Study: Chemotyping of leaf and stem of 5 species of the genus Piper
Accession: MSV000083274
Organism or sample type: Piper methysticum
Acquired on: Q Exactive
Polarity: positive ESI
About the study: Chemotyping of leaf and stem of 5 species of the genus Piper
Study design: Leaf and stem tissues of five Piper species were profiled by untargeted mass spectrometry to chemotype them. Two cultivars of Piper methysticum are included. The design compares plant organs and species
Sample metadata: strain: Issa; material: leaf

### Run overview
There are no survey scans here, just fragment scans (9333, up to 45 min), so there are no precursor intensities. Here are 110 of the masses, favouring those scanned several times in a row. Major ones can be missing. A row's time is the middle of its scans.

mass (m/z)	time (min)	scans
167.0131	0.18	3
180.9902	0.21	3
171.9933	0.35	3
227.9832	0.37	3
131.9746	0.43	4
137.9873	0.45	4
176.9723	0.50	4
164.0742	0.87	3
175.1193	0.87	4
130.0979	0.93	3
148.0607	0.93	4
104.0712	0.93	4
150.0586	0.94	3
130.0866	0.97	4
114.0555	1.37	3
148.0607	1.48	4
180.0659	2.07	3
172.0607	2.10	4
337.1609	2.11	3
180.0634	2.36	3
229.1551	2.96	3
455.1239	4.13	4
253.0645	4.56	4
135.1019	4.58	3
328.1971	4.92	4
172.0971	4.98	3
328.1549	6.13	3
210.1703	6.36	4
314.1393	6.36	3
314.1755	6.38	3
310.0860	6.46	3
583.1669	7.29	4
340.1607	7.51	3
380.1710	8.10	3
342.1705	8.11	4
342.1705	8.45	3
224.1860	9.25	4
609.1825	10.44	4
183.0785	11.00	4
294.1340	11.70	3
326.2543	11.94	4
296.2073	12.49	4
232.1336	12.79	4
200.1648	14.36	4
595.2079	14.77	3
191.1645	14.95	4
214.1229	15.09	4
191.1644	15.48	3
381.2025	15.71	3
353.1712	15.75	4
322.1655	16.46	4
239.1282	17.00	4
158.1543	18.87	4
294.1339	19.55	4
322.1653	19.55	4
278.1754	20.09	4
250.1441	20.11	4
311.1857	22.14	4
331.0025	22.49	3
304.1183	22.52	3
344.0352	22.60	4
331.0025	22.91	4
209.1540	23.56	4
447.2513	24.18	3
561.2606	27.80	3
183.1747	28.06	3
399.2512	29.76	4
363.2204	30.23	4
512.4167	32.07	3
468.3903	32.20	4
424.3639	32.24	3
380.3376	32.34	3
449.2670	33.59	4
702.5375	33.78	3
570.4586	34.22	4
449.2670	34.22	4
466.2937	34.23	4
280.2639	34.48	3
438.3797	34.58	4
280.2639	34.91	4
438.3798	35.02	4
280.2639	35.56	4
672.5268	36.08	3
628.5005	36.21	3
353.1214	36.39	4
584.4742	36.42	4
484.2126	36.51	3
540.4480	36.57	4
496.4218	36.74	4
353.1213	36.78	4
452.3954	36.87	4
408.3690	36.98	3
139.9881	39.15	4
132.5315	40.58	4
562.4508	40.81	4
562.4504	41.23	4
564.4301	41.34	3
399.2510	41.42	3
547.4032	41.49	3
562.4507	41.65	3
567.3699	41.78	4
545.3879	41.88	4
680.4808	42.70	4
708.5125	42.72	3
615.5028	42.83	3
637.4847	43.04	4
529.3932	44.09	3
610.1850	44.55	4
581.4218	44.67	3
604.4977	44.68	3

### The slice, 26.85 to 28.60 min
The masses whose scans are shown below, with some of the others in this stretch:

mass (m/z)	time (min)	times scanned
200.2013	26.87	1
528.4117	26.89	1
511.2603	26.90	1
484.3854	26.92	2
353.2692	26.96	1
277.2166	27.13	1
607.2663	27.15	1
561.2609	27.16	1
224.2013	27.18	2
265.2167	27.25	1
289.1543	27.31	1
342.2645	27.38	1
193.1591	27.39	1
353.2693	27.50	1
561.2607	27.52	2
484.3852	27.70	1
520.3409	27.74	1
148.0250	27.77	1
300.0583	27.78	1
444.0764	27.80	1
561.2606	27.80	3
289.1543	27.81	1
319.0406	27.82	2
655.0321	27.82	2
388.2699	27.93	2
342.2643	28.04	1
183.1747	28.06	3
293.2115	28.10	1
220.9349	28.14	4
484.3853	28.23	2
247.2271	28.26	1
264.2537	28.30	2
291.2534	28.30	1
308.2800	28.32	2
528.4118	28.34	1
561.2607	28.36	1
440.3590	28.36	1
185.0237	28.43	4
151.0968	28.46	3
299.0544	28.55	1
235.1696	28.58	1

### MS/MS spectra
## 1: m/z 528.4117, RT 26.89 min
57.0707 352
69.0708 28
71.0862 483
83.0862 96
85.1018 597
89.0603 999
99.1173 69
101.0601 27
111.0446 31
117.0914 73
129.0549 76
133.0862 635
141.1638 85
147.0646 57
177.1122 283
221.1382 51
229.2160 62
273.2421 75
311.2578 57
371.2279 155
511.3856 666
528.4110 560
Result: C26H58NO9+; most likely C26H54O9 as [M+NH4]+. No structure assigned. (p = 0.98). Class: Organooxygen compounds.
Peak assignments:
528.4110 precursor
511.3856 C26H55O9+
371.2279 C16H35O9+
273.2421 C16H33O3+
229.2160 C14H29O2+
221.1382 C10H21O5+
177.1122 C8H17O4+
147.0646 C6H11O4+
141.1638 C10H21+
133.0862 C6H13O3+
129.0549 C6H9O3+
117.0914 C6H13O2+
99.1173 C7H15+
89.0603 C4H9O2+
85.1018 C6H13+
83.0862 C6H11+
71.0862 C5H11+
57.0707 C4H9+
Chance of each structure for C26H54O9 [M+NH4]+:
51% CCCCCCCCCCOCCOCCOCCOCCOCCOCCOCCOCCO
49% none of these

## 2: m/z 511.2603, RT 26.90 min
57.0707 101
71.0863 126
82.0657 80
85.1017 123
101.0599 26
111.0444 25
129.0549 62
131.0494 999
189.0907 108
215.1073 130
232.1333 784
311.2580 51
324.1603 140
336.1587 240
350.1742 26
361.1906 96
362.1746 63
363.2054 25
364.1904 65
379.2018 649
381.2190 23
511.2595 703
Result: Fragments with one fitting formula: 129.0549 C6H9O3+, 85.1017 C6H13+, 82.0657 C5H8N+.

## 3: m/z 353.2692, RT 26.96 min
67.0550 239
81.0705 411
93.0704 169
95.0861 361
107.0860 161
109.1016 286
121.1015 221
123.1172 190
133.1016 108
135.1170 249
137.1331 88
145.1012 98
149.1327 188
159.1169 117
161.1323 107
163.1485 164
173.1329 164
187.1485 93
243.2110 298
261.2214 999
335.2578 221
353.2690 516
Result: Composition C21H37O4+; not identified further. (p = 1.00). Class: Fatty Acyls.
Peak assignments:
353.2690 precursor
335.2578 C21H35O3+
261.2214 C18H29O+
243.2110 C18H27+
187.1485 C14H19+
173.1329 C13H17+
163.1485 C12H19+
161.1323 C12H17+
159.1169 C12H15+
149.1327 C11H17+
145.1012 C11H13+
137.1331 C10H17+
135.1170 C10H15+
133.1016 C10H13+
123.1172 C9H15+
121.1015 C9H13+
109.1016 C8H13+
107.0860 C8H11+
95.0861 C7H11+
93.0704 C7H9+
81.0705 C6H9+
67.0550 C5H7+

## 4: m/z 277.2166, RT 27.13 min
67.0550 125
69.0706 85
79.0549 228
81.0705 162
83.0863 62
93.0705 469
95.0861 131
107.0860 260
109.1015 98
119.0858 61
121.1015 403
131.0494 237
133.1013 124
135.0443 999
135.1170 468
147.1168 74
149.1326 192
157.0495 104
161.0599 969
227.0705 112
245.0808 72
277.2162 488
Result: Composition C18H29O2+; not identified further. (p = 1.00).
Peak assignments:
277.2162 precursor
149.1326 C11H17+
147.1168 C11H15+
135.1170 C10H15+
135.0443 C8H7O2+
133.1013 C10H13+
131.0494 C9H7O+
121.1015 C9H13+
119.0858 C9H11+
109.1015 C8H13+
107.0860 C8H11+
95.0861 C7H11+
93.0705 C7H9+
83.0863 C6H11+
81.0705 C6H9+
79.0549 C6H7+
69.0706 C5H9+
67.0550 C5H7+

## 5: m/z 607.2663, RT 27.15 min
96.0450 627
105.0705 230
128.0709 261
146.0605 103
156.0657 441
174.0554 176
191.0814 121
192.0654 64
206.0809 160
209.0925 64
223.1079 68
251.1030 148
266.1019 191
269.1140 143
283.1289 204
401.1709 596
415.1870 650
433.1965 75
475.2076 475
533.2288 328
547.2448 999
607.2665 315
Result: Neutral losses: C2H4O2 to 547.2448. Fragments with one fitting formula: 156.0657 C7H10NO3+, 128.0709 C6H10NO2+, 105.0705 C8H9+, 96.0450 C5H6NO+. Formula candidates: C33H39N2O9+, score 0.28.

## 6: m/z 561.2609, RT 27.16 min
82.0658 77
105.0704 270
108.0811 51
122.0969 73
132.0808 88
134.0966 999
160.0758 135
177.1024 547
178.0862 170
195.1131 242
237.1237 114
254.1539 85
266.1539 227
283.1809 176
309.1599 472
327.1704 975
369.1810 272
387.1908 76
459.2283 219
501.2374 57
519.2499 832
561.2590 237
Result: Tentative composition C32H37N2O7+. (p = 0.70).
Peak assignments:
561.2590 precursor
519.2499 C30H35N2O6+
459.2283 C28H31N2O4+
369.1810 C21H25N2O4+
327.1704 C19H23N2O3+
309.1599 C19H21N2O2+
283.1809 C18H23N2O+
266.1539 C18H20NO+
254.1539 C17H20NO+
237.1237 C12H17N2O3+
195.1131 C10H15N2O2+
178.0862 C10H12NO2+
177.1024 C10H13N2O+
160.0758 C10H10NO+
134.0966 C9H12N+
132.0808 C9H10N+
122.0969 C8H12N+
108.0811 C7H10N+
105.0704 C8H9+
82.0658 C5H8N+

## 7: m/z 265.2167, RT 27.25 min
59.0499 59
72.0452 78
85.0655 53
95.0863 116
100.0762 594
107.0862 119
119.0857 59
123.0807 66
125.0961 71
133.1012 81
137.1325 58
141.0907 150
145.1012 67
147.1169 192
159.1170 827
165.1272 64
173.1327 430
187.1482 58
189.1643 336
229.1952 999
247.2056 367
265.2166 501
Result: Composition C17H29O2+; not identified further. (p = 0.99).
Peak assignments:
265.2166 precursor
247.2056 C17H27O+
229.1952 C17H25+
189.1643 C14H21+
187.1482 C14H19+
165.1272 C11H17O+
147.1169 C11H15+
145.1012 C11H13+
141.0907 C8H13O2+
137.1325 C10H17+
133.1012 C10H13+
125.0961 C8H13O+
123.0807 C8H11O+
119.0857 C9H11+
107.0862 C8H11+
95.0863 C7H11+
85.0655 C5H9O+
59.0499 C3H7O+

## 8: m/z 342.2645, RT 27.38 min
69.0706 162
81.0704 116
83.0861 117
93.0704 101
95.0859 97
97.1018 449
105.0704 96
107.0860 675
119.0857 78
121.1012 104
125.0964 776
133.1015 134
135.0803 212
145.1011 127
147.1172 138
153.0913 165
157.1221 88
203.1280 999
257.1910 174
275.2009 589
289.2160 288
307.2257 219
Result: C19H36NO4+; most likely C19H32O4 as [M+NH4]+. No structure assigned. (p = 0.97).
Peak assignments:
289.2160 C19H29O2+
275.2009 C18H27O2+
257.1910 C18H25O+
203.1280 C10H19O4+
157.1221 C9H17O2+
153.0913 C9H13O2+
147.1172 C11H15+
145.1011 C11H13+
135.0803 C9H11O+
133.1015 C10H13+
125.0964 C8H13O+
121.1012 C9H13+
119.0857 C9H11+
107.0860 C8H11+
105.0704 C8H9+
97.1018 C7H13+
95.0859 C7H11+
93.0704 C7H9+
83.0861 C6H11+
81.0704 C6H9+
69.0706 C5H9+

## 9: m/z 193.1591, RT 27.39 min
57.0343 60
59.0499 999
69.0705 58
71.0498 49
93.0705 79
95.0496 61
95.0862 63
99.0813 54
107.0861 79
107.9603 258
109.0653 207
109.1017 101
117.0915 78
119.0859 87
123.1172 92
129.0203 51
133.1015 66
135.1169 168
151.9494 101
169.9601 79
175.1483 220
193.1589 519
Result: Composition C13H21O+; not identified further. (p = 1.00).
Peak assignments:
193.1589 precursor
175.1483 C13H19+
135.1169 C10H15+
133.1015 C10H13+
123.1172 C9H15+
119.0859 C9H11+
109.1017 C8H13+
109.0653 C7H9O+
107.0861 C8H11+
99.0813 C6H11O+
95.0862 C7H11+
95.0496 C6H7O+
93.0705 C7H9+
71.0498 C4H7O+
69.0705 C5H9+
59.0499 C3H7O+
57.0343 C3H5O+
Chance of each structure for C13H20O [M+H]+:
41% Ionone, CC(=O)C=CC1C(C)=CCCC1(C)C
7% pseudoionone, CC(=O)C=CC=C(C)CCC=C(C)C
52% none of these

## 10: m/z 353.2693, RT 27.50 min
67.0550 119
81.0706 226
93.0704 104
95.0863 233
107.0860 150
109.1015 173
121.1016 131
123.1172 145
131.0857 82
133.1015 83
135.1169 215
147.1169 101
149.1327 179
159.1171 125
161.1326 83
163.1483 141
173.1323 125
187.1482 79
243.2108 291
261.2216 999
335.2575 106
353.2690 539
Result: Composition C21H37O4+; not identified further. (p = 1.00). Class: Fatty Acyls.
Peak assignments:
353.2690 precursor
261.2216 C18H29O+
243.2108 C18H27+
187.1482 C14H19+
173.1323 C13H17+
163.1483 C12H19+
161.1326 C12H17+
159.1171 C12H15+
149.1327 C11H17+
147.1169 C11H15+
135.1169 C10H15+
133.1015 C10H13+
131.0857 C10H11+
123.1172 C9H15+
121.1016 C9H13+
109.1015 C8H13+
107.0860 C8H11+
95.0863 C7H11+
93.0704 C7H9+
81.0706 C6H9+
67.0550 C5H7+

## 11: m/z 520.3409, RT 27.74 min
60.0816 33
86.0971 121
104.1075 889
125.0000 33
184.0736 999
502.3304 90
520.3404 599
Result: Level 3: LPC 18:2 | C26H50NO7P | [M+H]+. Double-bond position and branching are not determined.
Peak assignments:
520.3404 precursor
502.3304 C26H49NO6P+
184.0736 C5H15NO4P+
104.1075 C5H14NO+
86.0971 C5H12N+

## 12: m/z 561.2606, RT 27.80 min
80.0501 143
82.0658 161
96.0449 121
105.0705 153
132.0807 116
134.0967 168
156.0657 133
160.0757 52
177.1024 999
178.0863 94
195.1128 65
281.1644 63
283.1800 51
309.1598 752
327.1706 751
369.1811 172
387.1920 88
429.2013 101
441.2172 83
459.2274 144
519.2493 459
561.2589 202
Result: Tentative composition C32H37N2O7+. (p = 0.70).
Peak assignments:
561.2589 precursor
519.2493 C30H35N2O6+
459.2274 C28H31N2O4+
441.2172 C28H29N2O3+
387.1920 C21H27N2O5+
369.1811 C21H25N2O4+
327.1706 C19H23N2O3+
309.1598 C19H21N2O2+
283.1800 C18H23N2O+
281.1644 C18H21N2O+
195.1128 C10H15N2O2+
178.0863 C10H12NO2+
177.1024 C10H13N2O+
160.0757 C10H10NO+
156.0657 C7H10NO3+
134.0967 C9H12N+
132.0807 C9H10N+
105.0705 C8H9+
96.0449 C5H6NO+
82.0658 C5H8N+
80.0501 C5H6N+

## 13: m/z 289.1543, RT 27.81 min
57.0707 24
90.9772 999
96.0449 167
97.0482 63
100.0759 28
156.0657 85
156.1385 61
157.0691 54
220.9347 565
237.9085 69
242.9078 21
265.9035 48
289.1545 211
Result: Tentative composition C12H27NaO4P+. Much of the strong signal is not assigned to this ion.

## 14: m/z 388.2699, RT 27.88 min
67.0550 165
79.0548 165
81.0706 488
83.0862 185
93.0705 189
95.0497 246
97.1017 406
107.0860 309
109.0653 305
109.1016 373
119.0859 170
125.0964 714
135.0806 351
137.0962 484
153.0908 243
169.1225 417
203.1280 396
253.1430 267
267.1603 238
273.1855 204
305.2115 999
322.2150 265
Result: Tentative composition C20H38NO6+. (p = 0.63).
Peak assignments:
322.2150 C19H30O4+•
305.2115 C19H29O3+
273.1855 C18H25O2+
203.1280 C10H19O4+
169.1225 C10H17O2+
153.0908 C9H13O2+
137.0962 C9H13O+
135.0806 C9H11O+
125.0964 C8H13O+
119.0859 C9H11+
109.1016 C8H13+
109.0653 C7H9O+
107.0860 C8H11+
97.1017 C7H13+
95.0497 C6H7O+
93.0705 C7H9+
83.0862 C6H11+
81.0706 C6H9+
79.0548 C6H7+
67.0550 C5H7+

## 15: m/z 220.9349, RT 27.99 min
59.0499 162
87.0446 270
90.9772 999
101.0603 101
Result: No annotation.

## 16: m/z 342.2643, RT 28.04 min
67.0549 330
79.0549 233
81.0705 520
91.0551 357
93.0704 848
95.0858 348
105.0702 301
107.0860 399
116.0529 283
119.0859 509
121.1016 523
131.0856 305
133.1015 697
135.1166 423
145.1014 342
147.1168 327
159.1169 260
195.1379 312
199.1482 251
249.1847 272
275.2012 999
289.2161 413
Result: Level 3: related to the [M+NH4]+ ion of Androsterone, CC12CCC3C(CCC4CC(O)CCC43C)C1CCC2=O, with +H2O2 (+34.0055 Da). So [M+NH4]+ of C19H32O4. The link is tentative.
Peak assignments:
289.2161 C19H29O2+
249.1847 C16H25O2+
195.1379 C12H19O2+
159.1169 C12H15+
147.1168 C11H15+
145.1014 C11H13+
135.1166 C10H15+
133.1015 C10H13+
131.0856 C10H11+
121.1016 C9H13+
119.0859 C9H11+
107.0860 C8H11+
105.0702 C8H9+
95.0858 C7H11+
93.0704 C7H9+
91.0551 C7H7+
81.0705 C6H9+
79.0549 C6H7+
67.0549 C5H7+

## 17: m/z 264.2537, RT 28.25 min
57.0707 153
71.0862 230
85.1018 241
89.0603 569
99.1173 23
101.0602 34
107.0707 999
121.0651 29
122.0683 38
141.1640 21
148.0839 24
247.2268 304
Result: C14H34NO3+; most likely C14H30O3 as [M+NH4]+. No structure assigned. (p = 0.96).
Peak assignments:
247.2268 C14H31O3+
107.0707 C4H11O3+
85.1018 C6H13+
71.0862 C5H11+
57.0707 C4H9+
Chance of each structure for C14H30O3 [M+NH4]+:
24% 2-(2-decoxyethoxy)ethanol, CCCCCCCCCCOCCOCCO
8% 2-[2-(8-methylnonoxy)ethoxy]ethanol, CC(C)CCCCCCCOCCOCCO
4% 2-[2-(7-methylnonoxy)ethoxy]ethanol, CCC(C)CCCCCCOCCOCCO
64% none of these

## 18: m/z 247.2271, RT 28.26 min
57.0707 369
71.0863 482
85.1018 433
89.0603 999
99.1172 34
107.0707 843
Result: Elutes with scan 17, and together they fit one molecule, C14H30O3, as [M+NH4]+ there and [M+H]+ here. Tentatively 2-(2-decoxyethoxy)ethanol, CCCCCCCCCCOCCOCCO or a related isomer (C14H30O3, [M+H]+). (p = 0.69). Class: Organooxygen compounds.
Peak assignments:
107.0707 C4H11O3+
85.1018 C6H13+
71.0863 C5H11+
57.0707 C4H9+

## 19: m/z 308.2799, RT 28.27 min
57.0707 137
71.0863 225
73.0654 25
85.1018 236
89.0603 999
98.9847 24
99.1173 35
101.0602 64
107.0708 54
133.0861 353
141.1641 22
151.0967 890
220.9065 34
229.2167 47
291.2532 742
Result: C16H38NO4+; most likely C16H34O4 as [M+NH4]+. No structure assigned. (p = 0.96). Class: Organooxygen compounds.
Peak assignments:
291.2532 C16H35O4+
229.2167 C14H29O2+
151.0967 C6H15O4+
107.0708 C4H11O3+
101.0602 C5H9O2+
85.1018 C6H13+
71.0863 C5H11+
57.0707 C4H9+
Chance of each structure for C16H34O4 [M+NH4]+:
49% 2-[2-(2-decoxyethoxy)ethoxy]ethanol, CCCCCCCCCCOCCOCCOCCO
14% 2-[2-[2-(8-methylnonoxy)ethoxy]ethoxy]ethanol, CC(C)CCCCCCCOCCOCCOCCO
6% 2-[2-[2-(3-methylnonoxy)ethoxy]ethoxy]ethanol, CCCCCCC(C)CCOCCOCCOCCO
4% 2-[2-[2-(7-methylnonoxy)ethoxy]ethoxy]ethanol, CCC(C)CCCCCCOCCOCCOCCO
27% none of these

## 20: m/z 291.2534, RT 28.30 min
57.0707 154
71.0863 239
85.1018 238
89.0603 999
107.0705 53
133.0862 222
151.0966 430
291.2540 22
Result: Elutes with scan 19, and together they fit one molecule, C16H34O4, as [M+NH4]+ there and [M+H]+ here. That would make the ion C16H35O4+.
Peak assignments:
291.2540 precursor
151.0966 C6H15O4+
107.0705 C4H11O3+
85.1018 C6H13+
71.0863 C5H11+
57.0707 C4H9+

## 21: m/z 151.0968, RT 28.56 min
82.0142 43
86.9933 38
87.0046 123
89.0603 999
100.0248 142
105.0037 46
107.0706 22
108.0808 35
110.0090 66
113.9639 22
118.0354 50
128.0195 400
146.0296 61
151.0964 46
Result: [M+H]+ of C6H14O4, probably Triethylene glycol, OCCOCCOCCO. (p = 0.80). Class: Organooxygen compounds.
Peak assignments:
151.0964 precursor
89.0603 C4H9O2+ (piece *CCOCCO)
Chance of each structure for C6H14O4 [M+H]+:
80% Triethylene glycol, OCCOCCOCCO
20% none of these

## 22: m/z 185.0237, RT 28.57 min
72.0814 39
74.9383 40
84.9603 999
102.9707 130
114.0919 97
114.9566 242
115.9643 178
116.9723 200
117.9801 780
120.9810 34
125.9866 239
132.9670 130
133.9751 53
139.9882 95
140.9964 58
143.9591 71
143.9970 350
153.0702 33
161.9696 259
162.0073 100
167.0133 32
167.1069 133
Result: Reads as inorganic or metal-containing ion. (p = 0.80)

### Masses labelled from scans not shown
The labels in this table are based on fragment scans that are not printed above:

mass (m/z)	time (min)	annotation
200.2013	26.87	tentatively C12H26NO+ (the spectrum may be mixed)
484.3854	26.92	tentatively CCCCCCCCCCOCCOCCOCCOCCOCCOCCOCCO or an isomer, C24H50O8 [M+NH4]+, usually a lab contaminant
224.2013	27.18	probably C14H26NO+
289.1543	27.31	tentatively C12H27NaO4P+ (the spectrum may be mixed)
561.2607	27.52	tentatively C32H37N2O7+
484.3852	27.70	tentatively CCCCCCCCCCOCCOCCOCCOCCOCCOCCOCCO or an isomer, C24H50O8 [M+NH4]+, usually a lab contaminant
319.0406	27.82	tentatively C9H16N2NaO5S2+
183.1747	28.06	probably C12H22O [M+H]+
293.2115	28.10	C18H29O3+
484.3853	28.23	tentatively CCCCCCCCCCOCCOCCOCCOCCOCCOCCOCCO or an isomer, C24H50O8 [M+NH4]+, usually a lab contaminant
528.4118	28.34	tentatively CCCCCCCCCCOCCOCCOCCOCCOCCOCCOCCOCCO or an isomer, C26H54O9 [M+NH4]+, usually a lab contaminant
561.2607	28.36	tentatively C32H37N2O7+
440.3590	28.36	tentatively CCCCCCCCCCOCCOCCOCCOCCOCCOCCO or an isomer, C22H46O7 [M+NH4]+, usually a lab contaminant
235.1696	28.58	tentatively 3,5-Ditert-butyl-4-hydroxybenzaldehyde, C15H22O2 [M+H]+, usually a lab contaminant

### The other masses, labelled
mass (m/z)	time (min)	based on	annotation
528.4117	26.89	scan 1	probably C26H54O9 [M+NH4]+
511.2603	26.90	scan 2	unknown
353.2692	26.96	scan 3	C21H37O4+
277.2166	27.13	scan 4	C18H29O2+
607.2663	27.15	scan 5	unknown
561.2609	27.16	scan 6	tentatively C32H37N2O7+
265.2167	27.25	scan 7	C17H29O2+
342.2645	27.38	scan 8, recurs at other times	probably C19H32O4 [M+NH4]+ (perhaps background, or a peak's tail)
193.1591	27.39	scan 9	C13H21O+
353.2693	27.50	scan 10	C21H37O4+
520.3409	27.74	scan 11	LPC 18:2, C26H50NO7P [M+H]+
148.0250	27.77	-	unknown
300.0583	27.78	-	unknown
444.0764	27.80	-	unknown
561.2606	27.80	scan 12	tentatively C32H37N2O7+
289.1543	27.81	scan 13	tentatively C12H27NaO4P+ (the spectrum may be mixed)
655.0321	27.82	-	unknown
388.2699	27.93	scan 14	tentatively C20H38NO6+
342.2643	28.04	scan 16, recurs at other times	probably C19H32O4 [M+NH4]+ (perhaps background, or a peak's tail)
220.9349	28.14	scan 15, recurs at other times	unknown (perhaps background, or a peak's tail)
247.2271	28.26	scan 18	tentatively 2-(2-decoxyethoxy)ethanol or an isomer, C14H30O3 [M+H]+, usually a lab contaminant
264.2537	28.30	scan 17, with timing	probably [M+NH4]+ of the molecule that gives 247.2271 (tentatively 2-(2-decoxyethoxy)ethanol or an isomer), usually a lab contaminant
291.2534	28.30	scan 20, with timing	probably [M+H]+ of the molecule that gives 308.2800 (C16H34O4)
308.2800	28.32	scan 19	probably C16H34O4 [M+NH4]+
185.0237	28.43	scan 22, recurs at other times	probably an inorganic or metal-containing ion (perhaps background, or a peak's tail)
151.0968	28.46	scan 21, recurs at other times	likely Triethylene glycol, C6H14O4 [M+H]+, usually a lab contaminant (perhaps background, or a peak's tail)
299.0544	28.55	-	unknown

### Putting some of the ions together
- At 28.26 min, 2 masses probably come from one molecule, tentatively 2-(2-decoxyethoxy)ethanol or an isomer (C14H30O3), usually a lab contaminant: 247.2271 [M+H]+ and 264.2537 [M+NH4]+.
- At 28.32 min, 2 masses probably come from one molecule, C16H34O4: 308.2800 [M+NH4]+ and 291.2534 [M+H]+.